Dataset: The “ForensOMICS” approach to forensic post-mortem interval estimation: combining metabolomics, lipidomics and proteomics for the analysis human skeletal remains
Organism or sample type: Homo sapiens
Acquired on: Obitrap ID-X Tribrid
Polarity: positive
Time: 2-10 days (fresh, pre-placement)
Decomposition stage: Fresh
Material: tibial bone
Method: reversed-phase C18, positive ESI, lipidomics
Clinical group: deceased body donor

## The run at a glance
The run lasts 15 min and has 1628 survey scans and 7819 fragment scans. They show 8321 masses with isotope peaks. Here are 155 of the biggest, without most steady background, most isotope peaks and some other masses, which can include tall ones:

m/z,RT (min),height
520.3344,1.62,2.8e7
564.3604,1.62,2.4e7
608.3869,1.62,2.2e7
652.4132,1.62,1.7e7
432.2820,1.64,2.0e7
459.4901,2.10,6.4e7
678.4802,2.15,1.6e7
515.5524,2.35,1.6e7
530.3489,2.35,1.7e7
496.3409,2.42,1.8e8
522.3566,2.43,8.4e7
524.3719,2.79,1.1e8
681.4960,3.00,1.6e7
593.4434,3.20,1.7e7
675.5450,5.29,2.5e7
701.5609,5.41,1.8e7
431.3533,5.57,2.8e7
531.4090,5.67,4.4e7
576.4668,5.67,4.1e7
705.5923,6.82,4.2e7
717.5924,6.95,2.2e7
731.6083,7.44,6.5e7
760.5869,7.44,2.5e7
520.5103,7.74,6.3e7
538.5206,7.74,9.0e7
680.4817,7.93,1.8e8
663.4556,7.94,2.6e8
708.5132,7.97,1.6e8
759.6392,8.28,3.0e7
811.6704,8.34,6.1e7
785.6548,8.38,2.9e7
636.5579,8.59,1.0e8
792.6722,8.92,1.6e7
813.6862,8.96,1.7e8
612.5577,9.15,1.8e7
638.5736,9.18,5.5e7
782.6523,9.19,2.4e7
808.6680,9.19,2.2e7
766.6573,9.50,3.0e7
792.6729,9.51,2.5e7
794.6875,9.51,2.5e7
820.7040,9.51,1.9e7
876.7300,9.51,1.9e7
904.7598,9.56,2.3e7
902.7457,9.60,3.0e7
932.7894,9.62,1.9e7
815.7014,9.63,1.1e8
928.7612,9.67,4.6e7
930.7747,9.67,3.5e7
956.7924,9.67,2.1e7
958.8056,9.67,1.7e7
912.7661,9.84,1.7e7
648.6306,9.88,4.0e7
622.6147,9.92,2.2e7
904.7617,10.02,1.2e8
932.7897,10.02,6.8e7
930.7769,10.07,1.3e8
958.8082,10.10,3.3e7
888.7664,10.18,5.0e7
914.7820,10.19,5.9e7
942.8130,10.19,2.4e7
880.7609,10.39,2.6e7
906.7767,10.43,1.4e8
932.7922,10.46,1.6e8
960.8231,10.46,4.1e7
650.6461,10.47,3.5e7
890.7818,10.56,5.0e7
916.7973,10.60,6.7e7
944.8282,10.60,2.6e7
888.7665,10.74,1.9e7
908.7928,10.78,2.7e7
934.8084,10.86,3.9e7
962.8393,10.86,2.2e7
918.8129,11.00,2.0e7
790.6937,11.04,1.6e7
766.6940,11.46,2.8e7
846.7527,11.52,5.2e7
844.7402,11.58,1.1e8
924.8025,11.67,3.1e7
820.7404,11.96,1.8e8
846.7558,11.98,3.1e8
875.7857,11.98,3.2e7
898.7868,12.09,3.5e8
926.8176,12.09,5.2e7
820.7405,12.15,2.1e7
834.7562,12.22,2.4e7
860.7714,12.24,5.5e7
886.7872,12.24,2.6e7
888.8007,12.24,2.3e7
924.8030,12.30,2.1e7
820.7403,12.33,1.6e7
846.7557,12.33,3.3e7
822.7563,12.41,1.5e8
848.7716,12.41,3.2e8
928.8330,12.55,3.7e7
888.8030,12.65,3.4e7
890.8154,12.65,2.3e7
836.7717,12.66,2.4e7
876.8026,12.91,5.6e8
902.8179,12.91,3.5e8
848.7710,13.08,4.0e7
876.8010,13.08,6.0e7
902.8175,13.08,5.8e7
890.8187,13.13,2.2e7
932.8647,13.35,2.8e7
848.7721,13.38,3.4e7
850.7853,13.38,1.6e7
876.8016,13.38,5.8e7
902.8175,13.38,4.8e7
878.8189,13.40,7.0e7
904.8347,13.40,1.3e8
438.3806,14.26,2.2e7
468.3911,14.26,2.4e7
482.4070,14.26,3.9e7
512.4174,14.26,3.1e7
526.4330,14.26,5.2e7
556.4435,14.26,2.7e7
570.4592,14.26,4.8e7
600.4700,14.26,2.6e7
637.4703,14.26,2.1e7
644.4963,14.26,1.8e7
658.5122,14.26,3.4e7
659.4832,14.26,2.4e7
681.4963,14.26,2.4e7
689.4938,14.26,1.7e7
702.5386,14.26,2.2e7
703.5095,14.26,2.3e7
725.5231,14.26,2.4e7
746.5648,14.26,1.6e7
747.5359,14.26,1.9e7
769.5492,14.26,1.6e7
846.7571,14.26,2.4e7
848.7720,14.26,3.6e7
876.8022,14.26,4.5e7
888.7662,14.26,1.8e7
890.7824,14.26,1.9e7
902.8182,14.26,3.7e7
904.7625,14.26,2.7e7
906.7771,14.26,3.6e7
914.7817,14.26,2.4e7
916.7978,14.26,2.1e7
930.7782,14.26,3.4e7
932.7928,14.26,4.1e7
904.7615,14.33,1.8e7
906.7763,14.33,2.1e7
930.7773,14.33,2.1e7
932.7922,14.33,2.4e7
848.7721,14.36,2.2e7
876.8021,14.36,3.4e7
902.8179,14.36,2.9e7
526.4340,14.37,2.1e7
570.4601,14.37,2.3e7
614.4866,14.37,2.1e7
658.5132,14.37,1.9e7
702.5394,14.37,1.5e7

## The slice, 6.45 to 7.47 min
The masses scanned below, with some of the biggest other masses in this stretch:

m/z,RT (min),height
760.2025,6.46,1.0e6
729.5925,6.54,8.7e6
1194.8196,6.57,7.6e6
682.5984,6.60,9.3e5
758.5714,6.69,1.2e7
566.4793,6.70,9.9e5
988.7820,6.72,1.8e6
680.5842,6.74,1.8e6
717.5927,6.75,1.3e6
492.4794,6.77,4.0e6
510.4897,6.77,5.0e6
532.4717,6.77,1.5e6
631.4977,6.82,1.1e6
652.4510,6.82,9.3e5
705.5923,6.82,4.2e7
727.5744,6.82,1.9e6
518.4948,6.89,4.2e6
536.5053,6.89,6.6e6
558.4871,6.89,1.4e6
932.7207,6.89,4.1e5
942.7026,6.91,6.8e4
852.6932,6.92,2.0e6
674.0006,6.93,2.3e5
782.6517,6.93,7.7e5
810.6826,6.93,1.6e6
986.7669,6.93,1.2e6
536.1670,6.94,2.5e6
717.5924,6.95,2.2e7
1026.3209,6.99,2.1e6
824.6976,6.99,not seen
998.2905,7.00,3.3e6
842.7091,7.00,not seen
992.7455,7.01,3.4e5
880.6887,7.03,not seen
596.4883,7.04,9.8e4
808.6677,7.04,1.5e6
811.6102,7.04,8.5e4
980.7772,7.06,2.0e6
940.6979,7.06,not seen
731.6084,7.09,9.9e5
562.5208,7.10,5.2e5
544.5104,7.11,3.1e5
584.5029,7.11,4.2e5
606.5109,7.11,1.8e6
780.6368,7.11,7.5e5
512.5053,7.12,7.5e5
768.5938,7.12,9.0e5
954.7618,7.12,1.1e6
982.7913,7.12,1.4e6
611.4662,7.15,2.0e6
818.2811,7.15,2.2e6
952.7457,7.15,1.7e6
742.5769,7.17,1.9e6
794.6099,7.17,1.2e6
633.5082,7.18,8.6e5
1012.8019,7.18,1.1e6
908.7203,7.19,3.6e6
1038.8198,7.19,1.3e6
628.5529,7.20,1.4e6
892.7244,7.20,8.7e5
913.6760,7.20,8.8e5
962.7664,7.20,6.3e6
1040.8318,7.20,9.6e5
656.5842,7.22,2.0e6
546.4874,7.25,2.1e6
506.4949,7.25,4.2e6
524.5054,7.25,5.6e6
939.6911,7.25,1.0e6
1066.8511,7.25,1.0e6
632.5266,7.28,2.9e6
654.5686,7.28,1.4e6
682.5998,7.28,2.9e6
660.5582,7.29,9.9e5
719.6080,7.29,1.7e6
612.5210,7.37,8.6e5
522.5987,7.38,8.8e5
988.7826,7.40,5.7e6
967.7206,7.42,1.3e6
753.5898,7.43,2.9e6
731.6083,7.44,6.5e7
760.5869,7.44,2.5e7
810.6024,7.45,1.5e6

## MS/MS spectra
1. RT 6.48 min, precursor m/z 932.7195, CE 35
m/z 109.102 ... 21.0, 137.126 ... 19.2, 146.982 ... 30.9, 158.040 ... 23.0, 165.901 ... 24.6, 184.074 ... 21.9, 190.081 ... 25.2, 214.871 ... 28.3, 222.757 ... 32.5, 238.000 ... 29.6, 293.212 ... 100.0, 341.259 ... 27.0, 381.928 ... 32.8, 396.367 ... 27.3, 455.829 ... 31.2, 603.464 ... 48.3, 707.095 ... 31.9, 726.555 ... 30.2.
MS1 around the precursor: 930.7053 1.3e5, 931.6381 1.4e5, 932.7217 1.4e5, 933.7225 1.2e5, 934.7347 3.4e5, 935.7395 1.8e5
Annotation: Low-mass fragments fit 109.102 C8H13+. No confident formula. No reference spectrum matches.

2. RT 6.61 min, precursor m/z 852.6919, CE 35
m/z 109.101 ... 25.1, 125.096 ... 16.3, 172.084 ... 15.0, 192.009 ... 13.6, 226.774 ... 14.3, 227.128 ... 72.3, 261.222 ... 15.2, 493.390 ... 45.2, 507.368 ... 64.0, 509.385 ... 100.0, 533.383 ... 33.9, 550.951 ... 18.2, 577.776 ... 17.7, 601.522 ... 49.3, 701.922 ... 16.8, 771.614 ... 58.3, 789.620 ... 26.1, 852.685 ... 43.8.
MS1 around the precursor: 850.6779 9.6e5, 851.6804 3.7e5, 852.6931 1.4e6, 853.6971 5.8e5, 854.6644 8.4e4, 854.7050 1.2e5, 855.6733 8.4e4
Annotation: Tentative composition C50H94NO9+. Estimated probability 0.65.
Fragment ions: 852.685: C50H94NO9+ (precursor); 771.614: C48H83O7+; 509.385: C30H53O6+; 507.368: C30H51O6+; 493.390: C30H53O5+; 261.222: C18H29O+; 227.128: C12H19O4+; 125.096: C8H13O+; 109.101: C8H13+

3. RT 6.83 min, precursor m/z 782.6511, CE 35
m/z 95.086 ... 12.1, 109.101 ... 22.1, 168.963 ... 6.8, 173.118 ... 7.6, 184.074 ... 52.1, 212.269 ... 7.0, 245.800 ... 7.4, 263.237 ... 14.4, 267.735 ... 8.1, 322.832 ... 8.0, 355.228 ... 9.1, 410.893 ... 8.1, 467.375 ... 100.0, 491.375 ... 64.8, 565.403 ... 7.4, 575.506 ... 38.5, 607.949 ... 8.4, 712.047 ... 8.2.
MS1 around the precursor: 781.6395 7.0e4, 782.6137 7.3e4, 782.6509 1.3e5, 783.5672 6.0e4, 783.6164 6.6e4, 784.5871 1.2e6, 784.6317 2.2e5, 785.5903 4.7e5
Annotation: Low-mass fragments fit 173.118 C9H17O3+, 109.101 C8H13+, 95.086 C7H11+. No confident formula. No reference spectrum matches.

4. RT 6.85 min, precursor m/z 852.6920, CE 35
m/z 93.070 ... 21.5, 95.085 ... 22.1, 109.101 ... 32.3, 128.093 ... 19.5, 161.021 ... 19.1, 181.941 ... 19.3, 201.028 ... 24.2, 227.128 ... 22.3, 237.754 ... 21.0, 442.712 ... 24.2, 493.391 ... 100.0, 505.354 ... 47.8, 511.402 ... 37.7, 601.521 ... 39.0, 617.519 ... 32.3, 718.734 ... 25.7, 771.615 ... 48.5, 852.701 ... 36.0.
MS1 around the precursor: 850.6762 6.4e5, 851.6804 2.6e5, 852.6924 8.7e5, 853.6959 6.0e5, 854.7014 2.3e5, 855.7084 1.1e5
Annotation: Low-mass fragments fit 109.101 C8H13+, 95.085 C7H11+, 93.070 C7H9+. No confident formula. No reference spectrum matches.

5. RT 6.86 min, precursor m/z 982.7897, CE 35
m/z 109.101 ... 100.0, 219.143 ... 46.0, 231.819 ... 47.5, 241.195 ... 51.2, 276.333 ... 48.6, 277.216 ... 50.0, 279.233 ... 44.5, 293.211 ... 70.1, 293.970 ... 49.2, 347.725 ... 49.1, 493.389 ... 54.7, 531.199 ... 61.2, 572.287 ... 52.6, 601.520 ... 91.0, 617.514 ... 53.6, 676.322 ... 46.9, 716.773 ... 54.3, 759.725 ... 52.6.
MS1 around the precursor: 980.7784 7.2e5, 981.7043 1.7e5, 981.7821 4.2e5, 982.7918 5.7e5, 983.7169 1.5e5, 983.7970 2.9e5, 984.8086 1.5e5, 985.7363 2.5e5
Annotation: Tentative composition C64H104NO6+.

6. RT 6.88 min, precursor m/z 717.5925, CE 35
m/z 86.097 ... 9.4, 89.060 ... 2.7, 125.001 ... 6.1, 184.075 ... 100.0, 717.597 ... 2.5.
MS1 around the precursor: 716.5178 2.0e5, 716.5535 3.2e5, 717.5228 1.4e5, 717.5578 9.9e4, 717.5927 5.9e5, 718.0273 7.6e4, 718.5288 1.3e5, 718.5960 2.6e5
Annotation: Tentatively the lipid SM 35:1;O2 (C40H82N2O6P, [M]+). Estimated probability 0.53.
Fragment ions: 717.597: C40H82N2O6P+ (precursor); 184.075: C12H10NO+; 125.001: C2H6O4P+; 86.097: C5H12N+

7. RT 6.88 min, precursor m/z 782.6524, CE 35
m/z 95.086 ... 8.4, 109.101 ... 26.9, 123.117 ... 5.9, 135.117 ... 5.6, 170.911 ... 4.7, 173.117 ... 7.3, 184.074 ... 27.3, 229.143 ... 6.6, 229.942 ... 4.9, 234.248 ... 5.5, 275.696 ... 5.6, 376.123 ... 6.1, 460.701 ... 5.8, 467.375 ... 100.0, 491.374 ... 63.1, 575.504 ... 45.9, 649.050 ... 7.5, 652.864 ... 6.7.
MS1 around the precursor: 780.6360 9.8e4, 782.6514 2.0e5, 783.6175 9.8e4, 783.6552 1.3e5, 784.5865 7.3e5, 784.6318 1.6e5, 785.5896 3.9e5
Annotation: Tentative composition C46H88NO8+.
Fragment ions: 575.504: C37H67O4+; 467.375: C28H51O5+; 229.143: C12H21O4+; 173.117: C9H17O3+; 135.117: C10H15+; 123.117: C9H15+; 109.101: C8H13+; 95.086: C7H11+

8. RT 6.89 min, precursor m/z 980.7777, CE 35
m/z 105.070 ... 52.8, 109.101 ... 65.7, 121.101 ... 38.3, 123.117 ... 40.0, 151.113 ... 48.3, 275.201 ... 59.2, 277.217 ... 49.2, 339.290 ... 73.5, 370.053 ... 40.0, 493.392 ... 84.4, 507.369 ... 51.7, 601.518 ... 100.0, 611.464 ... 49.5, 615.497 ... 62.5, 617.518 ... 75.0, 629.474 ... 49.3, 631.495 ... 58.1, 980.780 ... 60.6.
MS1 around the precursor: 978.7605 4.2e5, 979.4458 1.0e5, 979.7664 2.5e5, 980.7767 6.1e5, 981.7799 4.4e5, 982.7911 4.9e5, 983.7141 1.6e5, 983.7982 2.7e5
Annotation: Low-mass fragments fit 123.117 C9H15+, 121.101 C9H13+, 109.101 C8H13+, 105.070 C8H9+. No confident formula. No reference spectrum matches.

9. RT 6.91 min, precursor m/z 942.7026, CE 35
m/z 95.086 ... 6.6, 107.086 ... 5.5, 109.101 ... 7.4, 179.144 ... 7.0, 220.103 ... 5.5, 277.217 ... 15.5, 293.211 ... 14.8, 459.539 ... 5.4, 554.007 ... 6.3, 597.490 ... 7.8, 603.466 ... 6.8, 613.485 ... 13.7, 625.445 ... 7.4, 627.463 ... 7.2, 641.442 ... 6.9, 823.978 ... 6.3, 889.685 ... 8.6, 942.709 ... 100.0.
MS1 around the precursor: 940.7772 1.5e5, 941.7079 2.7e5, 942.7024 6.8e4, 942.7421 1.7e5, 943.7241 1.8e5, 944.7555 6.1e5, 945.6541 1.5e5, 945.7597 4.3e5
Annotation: Low-mass fragments fit 109.101 C8H13+, 107.086 C8H11+, 95.086 C7H11+. No confident formula. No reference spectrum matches. The spectrum may be mixed.

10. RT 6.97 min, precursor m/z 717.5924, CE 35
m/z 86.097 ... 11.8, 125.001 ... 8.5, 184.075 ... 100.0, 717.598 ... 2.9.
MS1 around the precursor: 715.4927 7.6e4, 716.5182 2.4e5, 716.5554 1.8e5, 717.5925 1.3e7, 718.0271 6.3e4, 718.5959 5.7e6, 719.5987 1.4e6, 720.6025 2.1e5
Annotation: Tentatively the lipid SM 35:1;O2 (C40H82N2O6P, [M]+). Estimated probability 0.54.
Fragment ions: 717.598: C40H82N2O6P+ (precursor); 184.075: C12H10NO+; 125.001: C2H6O4P+; 86.097: C5H12N+

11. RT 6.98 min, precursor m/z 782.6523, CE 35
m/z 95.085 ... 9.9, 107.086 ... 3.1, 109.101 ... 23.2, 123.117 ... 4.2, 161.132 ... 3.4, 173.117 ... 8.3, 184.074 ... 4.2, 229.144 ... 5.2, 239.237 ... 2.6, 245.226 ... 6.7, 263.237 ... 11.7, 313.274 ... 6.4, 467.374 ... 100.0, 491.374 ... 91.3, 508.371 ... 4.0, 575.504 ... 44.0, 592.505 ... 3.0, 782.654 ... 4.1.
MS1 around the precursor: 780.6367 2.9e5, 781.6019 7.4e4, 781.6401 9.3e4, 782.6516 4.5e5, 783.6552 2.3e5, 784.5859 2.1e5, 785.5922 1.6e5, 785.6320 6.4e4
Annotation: Tentative composition C46H88NO8+.
Fragment ions: 782.654: C46H88NO8+ (precursor); 575.504: C37H67O4+; 467.374: C28H51O5+; 313.274: C19H37O3+; 263.237: C18H31O+; 245.226: C18H29+; 229.144: C12H21O4+; 173.117: C9H17O3+; 123.117: C9H15+; 109.101: C8H13+; 95.085: C7H11+

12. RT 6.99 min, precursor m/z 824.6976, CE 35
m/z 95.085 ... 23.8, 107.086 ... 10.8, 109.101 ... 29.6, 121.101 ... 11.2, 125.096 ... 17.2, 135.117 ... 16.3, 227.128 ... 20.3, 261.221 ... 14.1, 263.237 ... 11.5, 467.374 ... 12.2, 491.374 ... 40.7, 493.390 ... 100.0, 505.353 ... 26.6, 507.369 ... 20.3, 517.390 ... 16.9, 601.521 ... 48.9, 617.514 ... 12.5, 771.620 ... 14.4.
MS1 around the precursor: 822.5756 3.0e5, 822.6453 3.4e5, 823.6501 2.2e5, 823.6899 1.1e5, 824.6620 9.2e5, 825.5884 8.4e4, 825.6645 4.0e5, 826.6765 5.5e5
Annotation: Low-mass fragments fit 135.117 C10H15+, 125.096 C8H13O+, 121.101 C9H13+, 109.101 C8H13+, 107.086 C8H11+, 95.085 C7H11+. No confident formula. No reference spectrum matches.

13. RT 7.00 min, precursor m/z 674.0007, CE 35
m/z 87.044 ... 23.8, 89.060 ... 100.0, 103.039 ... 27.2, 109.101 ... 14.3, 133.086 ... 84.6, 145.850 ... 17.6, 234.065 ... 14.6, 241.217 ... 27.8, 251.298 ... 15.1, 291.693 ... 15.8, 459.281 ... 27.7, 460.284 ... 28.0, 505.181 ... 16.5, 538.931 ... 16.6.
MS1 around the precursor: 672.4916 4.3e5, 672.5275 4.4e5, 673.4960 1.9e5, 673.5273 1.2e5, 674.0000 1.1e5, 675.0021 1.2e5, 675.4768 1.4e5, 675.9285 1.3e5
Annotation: Low-mass fragments fit 109.101 C8H13+, 103.039 C4H7O3+, 89.060 C4H9O2+, 87.044 C4H7O2+. Often a marker: 89.060 (polyethylene glycol unit); isomers are possible. No confident formula. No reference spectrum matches. The spectrum may be mixed.

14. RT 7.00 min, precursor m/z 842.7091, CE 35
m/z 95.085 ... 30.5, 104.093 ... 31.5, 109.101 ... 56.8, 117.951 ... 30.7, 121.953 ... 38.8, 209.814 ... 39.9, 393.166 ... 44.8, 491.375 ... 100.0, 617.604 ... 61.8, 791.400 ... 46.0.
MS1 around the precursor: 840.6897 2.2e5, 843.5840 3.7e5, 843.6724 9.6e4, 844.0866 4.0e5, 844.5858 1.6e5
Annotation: Tentative composition C49H96NO9+.

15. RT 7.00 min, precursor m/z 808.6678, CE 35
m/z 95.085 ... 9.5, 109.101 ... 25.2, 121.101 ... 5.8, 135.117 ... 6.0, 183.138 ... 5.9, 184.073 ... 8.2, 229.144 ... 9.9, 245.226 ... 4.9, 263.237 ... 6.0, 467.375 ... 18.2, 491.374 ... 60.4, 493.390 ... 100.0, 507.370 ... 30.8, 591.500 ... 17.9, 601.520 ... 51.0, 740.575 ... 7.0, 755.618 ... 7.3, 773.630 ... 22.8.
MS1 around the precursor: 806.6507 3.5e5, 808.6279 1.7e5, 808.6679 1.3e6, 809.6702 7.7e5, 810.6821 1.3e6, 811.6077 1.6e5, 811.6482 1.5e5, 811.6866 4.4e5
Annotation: Tentative composition C48H90NO8+.
Fragment ions: 773.630: C48H85O7+ (H2O + NH3 lost); 755.618: C48H83O6+ (2 H2O + NH3 lost); 601.520: C39H69O4+; 591.500: C37H67O5+; 507.370: C30H51O6+; 493.390: C30H53O5+; 491.374: C30H51O5+; 467.375: C28H51O5+; 263.237: C18H31O+; 245.226: C18H29+; 229.144: C12H21O4+; 183.138: C11H19O2+; 135.117: C10H15+; 121.101: C9H13+; 109.101: C8H13+; 95.085: C7H11+

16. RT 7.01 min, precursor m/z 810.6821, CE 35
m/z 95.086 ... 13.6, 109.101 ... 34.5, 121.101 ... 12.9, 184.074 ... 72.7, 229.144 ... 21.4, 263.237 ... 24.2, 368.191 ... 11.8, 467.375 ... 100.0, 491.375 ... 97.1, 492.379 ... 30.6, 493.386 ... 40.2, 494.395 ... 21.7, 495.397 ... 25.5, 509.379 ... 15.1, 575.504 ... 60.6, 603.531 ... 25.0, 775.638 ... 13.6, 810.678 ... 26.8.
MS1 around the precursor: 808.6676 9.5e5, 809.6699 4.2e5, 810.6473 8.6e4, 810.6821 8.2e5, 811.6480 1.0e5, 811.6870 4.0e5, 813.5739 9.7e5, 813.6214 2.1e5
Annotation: Low-mass fragments fit 121.101 C9H13+, 109.101 C8H13+, 95.086 C7H11+. No confident formula. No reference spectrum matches.

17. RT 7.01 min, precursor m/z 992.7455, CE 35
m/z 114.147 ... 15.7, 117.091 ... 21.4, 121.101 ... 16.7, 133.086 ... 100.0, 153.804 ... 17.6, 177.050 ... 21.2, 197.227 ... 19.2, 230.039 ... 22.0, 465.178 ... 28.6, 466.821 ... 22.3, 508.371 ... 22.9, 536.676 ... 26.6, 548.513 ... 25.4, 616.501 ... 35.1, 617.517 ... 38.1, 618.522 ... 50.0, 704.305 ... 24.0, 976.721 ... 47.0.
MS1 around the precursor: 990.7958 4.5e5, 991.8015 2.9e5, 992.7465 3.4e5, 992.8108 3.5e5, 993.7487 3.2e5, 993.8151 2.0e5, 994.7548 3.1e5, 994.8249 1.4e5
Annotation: Low-mass fragments fit 121.101 C9H13+, 117.091 C6H13O2+. No confident formula. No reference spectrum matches. The spectrum may be mixed.

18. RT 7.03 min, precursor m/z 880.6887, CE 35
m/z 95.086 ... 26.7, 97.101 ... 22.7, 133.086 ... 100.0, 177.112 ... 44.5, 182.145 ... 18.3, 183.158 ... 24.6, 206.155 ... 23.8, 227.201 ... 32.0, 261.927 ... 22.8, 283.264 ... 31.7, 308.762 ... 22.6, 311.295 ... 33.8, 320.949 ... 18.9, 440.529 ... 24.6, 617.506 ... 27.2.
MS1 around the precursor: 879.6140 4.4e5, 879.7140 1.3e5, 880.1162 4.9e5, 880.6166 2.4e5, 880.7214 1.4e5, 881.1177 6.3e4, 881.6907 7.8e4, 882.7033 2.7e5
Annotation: Low-mass fragments fit 97.101 C7H13+, 95.086 C7H11+. No confident formula. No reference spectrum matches.

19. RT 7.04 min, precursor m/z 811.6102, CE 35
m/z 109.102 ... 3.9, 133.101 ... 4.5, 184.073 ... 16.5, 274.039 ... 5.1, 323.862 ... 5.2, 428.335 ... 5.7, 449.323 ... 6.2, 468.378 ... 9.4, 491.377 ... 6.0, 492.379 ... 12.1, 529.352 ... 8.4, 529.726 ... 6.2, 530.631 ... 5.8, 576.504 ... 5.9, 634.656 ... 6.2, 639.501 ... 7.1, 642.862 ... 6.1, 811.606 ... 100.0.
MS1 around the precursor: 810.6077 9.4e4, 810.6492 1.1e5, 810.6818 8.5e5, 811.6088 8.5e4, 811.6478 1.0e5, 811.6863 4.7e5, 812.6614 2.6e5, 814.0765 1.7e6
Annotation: Low-mass fragments fit 109.102 C8H13+. No confident formula. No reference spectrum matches. The spectrum may be mixed.

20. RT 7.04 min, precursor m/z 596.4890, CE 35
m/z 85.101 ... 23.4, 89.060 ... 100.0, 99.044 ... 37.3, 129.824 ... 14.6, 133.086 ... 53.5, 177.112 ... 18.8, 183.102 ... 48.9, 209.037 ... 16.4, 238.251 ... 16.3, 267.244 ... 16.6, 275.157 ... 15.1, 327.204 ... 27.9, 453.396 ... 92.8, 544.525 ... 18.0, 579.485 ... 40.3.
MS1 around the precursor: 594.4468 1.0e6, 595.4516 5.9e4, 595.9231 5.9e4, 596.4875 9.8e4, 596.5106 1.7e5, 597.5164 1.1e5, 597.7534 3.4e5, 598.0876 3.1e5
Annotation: Tentative composition C35H66NO6+. This spectrum alone may not be enough to confirm it. Estimated probability 0.68. The spectrum may be mixed.
Fragment ions: 579.485: C35H65NO5+•; 453.396: C28H53O4+ (C7H13NO2 lost); 327.204: C17H29NO5+•; 183.102: C10H15O3+; 99.044: C5H7O2+; 85.101: C6H13+

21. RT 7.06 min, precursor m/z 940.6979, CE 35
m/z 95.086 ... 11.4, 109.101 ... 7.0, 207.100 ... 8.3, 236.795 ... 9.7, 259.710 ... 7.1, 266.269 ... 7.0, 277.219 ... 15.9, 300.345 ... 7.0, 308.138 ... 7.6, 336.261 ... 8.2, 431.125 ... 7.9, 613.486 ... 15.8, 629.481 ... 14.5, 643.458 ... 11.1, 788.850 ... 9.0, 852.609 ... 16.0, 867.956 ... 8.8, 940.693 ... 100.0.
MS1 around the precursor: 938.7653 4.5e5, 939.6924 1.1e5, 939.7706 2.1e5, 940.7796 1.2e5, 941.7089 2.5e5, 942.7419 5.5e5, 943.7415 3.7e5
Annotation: Low-mass fragments fit 109.101 C8H13+, 95.086 C7H11+. No confident formula. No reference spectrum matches.

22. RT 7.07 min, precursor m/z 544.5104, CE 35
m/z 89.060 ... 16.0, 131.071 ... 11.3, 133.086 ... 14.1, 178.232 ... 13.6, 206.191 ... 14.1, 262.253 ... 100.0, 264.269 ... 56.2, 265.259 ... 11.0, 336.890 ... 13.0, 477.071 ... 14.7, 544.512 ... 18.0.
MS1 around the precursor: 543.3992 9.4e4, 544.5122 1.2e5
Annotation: Tentative composition C36H66NO2+. Estimated probability 0.85.
Fragment ions: 544.512: C36H66NO2+ (precursor); 264.269: C18H34N+; 262.253: C18H32N+; 206.191: C14H24N+

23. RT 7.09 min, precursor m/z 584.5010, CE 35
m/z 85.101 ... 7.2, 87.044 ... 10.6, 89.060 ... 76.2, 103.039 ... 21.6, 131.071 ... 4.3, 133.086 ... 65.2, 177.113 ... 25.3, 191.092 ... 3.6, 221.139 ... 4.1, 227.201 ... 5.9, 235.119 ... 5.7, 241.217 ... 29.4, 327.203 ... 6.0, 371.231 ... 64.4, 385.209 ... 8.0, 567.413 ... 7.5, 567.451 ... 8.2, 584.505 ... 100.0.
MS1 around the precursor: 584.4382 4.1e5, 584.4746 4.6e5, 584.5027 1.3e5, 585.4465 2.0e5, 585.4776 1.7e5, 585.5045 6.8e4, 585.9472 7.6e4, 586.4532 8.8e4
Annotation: Low-mass fragments fit 131.071 C6H11O3+, 103.039 C4H7O3+, 89.060 C4H9O2+, 87.044 C4H7O2+, 85.101 C6H13+. Often a marker: 89.060 (polyethylene glycol unit); isomers are possible. No confident formula. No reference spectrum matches. The spectrum may be mixed.

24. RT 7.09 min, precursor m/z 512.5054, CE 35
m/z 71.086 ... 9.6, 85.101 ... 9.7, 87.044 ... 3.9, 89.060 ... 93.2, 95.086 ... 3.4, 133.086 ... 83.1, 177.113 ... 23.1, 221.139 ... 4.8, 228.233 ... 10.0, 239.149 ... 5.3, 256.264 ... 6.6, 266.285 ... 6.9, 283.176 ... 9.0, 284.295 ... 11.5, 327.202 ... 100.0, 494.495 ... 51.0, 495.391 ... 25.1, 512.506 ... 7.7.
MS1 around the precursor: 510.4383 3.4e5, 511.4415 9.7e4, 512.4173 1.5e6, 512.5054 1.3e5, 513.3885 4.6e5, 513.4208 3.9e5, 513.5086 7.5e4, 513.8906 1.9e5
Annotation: Composition C32H66NO3+; not identified further. Estimated probability 0.95. The spectrum may be mixed.
Fragment ions: 512.506: C32H66NO3+ (precursor); 494.495: C32H64NO2+ (H2O lost); 284.295: C18H38NO+; 266.285: C18H36N+; 256.264: C16H34NO+; 228.233: C14H30NO+; 85.101: C6H13+; 71.086: C5H11+

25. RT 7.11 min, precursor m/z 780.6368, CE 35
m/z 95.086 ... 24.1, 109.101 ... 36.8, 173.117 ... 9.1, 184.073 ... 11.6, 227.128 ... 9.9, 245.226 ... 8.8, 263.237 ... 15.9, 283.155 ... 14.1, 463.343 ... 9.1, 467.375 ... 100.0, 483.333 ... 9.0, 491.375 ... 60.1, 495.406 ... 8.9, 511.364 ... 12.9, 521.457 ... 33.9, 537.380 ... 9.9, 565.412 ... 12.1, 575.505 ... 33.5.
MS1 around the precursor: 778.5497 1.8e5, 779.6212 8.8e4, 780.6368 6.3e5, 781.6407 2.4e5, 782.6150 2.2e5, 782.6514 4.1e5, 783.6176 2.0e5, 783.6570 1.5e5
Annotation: Tentative composition C46H86NO8+.
Fragment ions: 575.505: C37H67O4+; 565.412: C33H57O7+; 537.380: C31H53O7+; 521.457: C33H61O4+; 511.364: C29H51O7+; 495.406: C30H55O5+; 491.375: C30H51O5+; 483.333: C27H47O7+; 467.375: C28H51O5+; 463.343: C28H47O5+; 283.155: C15H23O5+; 263.237: C18H31O+; 245.226: C18H29+; 227.128: C12H19O4+; 173.117: C9H17O3+; 109.101: C8H13+; 95.086: C7H11+

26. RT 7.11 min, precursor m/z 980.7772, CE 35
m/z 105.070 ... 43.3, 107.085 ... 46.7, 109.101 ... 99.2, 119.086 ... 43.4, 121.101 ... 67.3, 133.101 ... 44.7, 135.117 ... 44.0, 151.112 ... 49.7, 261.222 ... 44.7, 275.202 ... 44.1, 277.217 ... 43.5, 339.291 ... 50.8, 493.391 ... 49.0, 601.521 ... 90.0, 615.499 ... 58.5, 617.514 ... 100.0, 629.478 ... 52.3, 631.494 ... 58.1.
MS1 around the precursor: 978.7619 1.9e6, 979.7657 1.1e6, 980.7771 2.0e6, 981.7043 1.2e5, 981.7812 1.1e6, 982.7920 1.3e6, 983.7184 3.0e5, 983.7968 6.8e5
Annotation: Low-mass fragments fit 151.112 C10H15O+, 135.117 C10H15+, 121.101 C9H13+, 119.086 C9H11+, 109.101 C8H13+, 107.085 C8H11+, 105.070 C8H9+. No confident formula. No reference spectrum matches.

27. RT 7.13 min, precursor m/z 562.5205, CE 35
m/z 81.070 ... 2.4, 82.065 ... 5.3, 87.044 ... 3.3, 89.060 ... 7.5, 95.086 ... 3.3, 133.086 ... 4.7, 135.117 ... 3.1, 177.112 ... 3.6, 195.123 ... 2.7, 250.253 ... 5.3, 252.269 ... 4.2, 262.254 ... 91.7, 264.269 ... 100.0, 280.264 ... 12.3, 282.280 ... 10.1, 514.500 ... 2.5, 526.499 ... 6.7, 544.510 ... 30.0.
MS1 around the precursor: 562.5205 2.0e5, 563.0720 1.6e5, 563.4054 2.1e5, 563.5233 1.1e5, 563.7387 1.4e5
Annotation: ceramide; Cer 36:3;O2; C36H67NO3; [M+H]+.
Fragment ions: 544.510: C36H66NO2+ (H2O lost); 526.499: C36H64NO+ (2 H2O lost); 282.280: C18H36NO+; 280.264: C18H34NO+; 264.269: C18H34N+; 262.254: C18H32N+; 252.269: C17H34N+; 250.253: C17H32N+; 82.065: C5H8N+

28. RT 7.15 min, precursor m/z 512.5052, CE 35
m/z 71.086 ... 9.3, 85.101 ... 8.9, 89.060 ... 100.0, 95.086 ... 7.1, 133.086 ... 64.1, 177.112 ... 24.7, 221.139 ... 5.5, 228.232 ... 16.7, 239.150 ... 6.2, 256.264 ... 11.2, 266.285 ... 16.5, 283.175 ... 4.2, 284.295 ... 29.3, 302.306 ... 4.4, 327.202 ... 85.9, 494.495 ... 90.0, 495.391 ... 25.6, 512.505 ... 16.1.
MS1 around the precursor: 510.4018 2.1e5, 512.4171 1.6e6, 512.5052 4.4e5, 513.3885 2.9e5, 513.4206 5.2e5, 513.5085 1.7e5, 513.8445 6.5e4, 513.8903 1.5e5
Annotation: Ion C32H66NO3+, likely [M+H]+ of C32H65NO3; structure open. Estimated probability 0.93. Class: Sphingolipids. The spectrum may be mixed.
Fragment ions: 512.505: C32H66NO3+ (precursor); 494.495: C32H64NO2+ (H2O lost); 302.306: C18H40NO2+; 284.295: C18H38NO+; 266.285: C18H36N+; 256.264: C16H34NO+; 228.232: C14H30NO+; 95.086: C7H11+; 85.101: C6H13+; 71.086: C5H11+

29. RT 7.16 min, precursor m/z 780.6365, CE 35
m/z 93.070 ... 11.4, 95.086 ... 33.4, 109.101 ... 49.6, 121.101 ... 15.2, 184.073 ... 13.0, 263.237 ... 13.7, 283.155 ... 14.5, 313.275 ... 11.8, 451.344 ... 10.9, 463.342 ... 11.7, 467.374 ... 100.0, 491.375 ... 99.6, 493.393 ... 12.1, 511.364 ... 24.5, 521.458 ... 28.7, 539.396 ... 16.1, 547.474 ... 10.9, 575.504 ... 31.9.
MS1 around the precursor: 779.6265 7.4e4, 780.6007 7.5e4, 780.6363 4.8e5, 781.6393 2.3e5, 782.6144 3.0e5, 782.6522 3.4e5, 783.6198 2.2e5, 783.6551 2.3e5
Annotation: Tentative composition C46H86NO8+.
Fragment ions: 575.504: C37H67O4+; 547.474: C35H63O4+; 539.396: C31H55O7+; 521.458: C33H61O4+; 511.364: C29H51O7+; 491.375: C30H51O5+; 467.374: C28H51O5+; 463.342: C28H47O5+; 451.344: C27H47O5+; 313.275: C19H37O3+; 283.155: C15H23O5+; 263.237: C18H31O+; 121.101: C9H13+; 109.101: C8H13+; 95.086: C7H11+; 93.070: C7H9+

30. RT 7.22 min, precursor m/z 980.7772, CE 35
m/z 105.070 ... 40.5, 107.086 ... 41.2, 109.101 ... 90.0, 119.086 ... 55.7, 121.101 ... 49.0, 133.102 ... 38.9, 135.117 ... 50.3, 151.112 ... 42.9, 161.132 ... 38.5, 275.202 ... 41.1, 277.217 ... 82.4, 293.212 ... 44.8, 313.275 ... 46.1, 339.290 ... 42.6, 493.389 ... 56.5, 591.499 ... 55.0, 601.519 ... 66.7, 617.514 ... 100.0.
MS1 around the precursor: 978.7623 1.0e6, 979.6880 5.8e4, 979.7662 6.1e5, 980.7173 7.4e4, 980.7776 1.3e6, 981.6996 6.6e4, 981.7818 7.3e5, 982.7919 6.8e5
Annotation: Low-mass fragments fit 161.132 C12H17+, 151.112 C10H15O+, 135.117 C10H15+, 121.101 C9H13+, 119.086 C9H11+, 109.101 C8H13+, 107.086 C8H11+, 105.070 C8H9+. No confident formula. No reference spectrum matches.

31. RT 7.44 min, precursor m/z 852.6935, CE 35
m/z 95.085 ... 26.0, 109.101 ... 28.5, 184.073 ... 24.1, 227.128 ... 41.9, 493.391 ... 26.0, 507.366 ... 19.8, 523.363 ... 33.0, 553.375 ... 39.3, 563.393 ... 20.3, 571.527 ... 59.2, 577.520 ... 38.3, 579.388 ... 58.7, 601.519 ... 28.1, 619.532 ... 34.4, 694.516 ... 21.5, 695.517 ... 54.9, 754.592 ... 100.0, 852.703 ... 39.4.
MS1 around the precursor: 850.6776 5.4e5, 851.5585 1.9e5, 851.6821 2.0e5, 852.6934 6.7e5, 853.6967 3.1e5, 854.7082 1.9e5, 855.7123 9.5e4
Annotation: Low-mass fragments fit 109.101 C8H13+, 95.085 C7H11+. No confident formula. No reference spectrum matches.

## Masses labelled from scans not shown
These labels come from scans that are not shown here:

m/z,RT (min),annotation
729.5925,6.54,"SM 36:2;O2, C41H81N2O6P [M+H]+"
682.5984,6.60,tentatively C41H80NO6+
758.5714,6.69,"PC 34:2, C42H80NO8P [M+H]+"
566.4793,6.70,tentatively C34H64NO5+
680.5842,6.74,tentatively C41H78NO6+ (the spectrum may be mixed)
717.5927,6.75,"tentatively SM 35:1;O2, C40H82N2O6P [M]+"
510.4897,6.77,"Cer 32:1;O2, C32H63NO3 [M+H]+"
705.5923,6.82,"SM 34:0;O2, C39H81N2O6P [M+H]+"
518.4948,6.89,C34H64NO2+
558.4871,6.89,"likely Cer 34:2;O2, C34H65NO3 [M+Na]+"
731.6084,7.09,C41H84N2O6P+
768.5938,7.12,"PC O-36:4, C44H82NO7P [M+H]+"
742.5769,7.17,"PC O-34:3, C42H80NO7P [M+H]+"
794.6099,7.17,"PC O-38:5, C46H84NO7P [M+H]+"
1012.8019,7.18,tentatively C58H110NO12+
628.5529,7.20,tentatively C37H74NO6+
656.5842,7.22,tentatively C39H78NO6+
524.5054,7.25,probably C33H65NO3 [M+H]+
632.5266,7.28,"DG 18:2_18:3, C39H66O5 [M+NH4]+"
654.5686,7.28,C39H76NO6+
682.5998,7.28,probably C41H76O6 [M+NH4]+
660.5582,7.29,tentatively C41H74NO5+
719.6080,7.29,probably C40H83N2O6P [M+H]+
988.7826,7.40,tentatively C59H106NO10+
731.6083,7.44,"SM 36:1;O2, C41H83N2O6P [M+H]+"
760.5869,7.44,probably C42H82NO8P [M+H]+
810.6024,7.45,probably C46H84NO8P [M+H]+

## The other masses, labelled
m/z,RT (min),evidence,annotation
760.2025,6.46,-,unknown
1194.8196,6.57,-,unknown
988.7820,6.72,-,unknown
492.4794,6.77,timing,probably [M+H-H2O]+ of the molecule that gives 510.4897 (Cer 32:1;O2)
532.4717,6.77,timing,probably [M+Na]+ of the molecule that gives 510.4897 (Cer 32:1;O2)
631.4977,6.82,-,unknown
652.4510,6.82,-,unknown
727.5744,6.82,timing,probably [M+Na]+ of the molecule that gives 705.5923 (SM 34:0;O2)
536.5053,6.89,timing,probably [M+H]+ of the molecule that gives 558.4871 (likely Cer 34:2;O2)
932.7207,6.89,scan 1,unknown
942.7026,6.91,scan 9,unknown
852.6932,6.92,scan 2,tentatively C50H94NO9+
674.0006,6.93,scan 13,unknown
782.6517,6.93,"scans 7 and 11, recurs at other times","tentatively C46H88NO8+ (perhaps background, or a peak's tail)"
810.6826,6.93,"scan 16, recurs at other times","unknown (perhaps background, or a peak's tail)"
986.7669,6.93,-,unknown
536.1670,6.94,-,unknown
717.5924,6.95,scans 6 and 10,"tentatively SM 35:1;O2, C40H82N2O6P [M]+"
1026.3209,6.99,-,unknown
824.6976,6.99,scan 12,unknown
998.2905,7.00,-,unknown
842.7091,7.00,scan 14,"tentatively C49H96NO9+ (not in the survey scan, so doubtful)"
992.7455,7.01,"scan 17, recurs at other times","unknown (perhaps background, or a peak's tail)"
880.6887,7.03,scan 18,unknown
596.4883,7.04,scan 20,tentatively C35H66NO6+ (the spectrum may be mixed)
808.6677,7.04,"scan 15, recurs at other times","tentatively C48H90NO8+ (perhaps background, or a peak's tail)"
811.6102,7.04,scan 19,unknown
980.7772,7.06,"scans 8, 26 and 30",unknown
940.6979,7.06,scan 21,unknown
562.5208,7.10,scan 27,"Cer 36:3;O2, C36H67NO3 [M+H]+"
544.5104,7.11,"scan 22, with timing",probably [M+H-H2O]+ of the molecule that gives 562.5208 (Cer 36:3;O2)
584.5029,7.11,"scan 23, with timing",probably [M+Na]+ of the molecule that gives 562.5208 (Cer 36:3;O2)
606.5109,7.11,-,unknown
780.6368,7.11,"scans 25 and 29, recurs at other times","tentatively C46H86NO8+ (perhaps background, or a peak's tail)"
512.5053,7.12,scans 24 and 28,probably C32H65NO3 [M+H]+ (the spectrum may be mixed)
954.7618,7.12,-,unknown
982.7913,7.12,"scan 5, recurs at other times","tentatively C64H104NO6+ (perhaps background, or a peak's tail)"
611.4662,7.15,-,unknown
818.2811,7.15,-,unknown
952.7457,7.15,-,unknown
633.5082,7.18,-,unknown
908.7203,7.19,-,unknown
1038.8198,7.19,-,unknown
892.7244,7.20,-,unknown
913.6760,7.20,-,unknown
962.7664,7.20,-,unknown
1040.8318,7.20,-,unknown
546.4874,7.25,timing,probably [M+Na]+ of the molecule that gives 524.5054 (C33H65NO3)
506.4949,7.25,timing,probably [M+H-H2O]+ of the molecule that gives 524.5054 (C33H65NO3)
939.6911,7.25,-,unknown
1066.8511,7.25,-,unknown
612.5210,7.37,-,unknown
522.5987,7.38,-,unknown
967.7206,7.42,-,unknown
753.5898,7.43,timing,probably [M+Na]+ of the molecule that gives 731.6083 (SM 36:1;O2)

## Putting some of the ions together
- At 6.77 min, 3 masses probably come from one molecule, Cer 32:1;O2 (C32H63NO3): 510.4897 [M+H]+, 532.4717 [M+Na]+ and 492.4794 [M+H-H2O]+.
- At 6.82 min, 2 masses probably come from one molecule, SM 34:0;O2 (C39H81N2O6P): 705.5923 [M+H]+ and 727.5744 [M+Na]+.
- At 6.89 min, 2 masses probably come from one molecule, likely Cer 34:2;O2 (C34H65NO3): 558.4871 [M+Na]+ and 536.5053 [M+H]+.
- At 7.10 min, 3 masses probably come from one molecule, Cer 36:3;O2 (C36H67NO3): 562.5208 [M+H]+, 584.5029 [M+Na]+ and 544.5104 [M+H-H2O]+.
- At 7.25 min, 3 masses probably come from one molecule, C33H65NO3: 524.5054 [M+H]+, 546.4874 [M+Na]+ and 506.4949 [M+H-H2O]+.
- At 7.44 min, 2 masses probably come from one molecule, SM 36:1;O2 (C41H83N2O6P): 731.6083 [M+H]+ and 753.5898 [M+Na]+.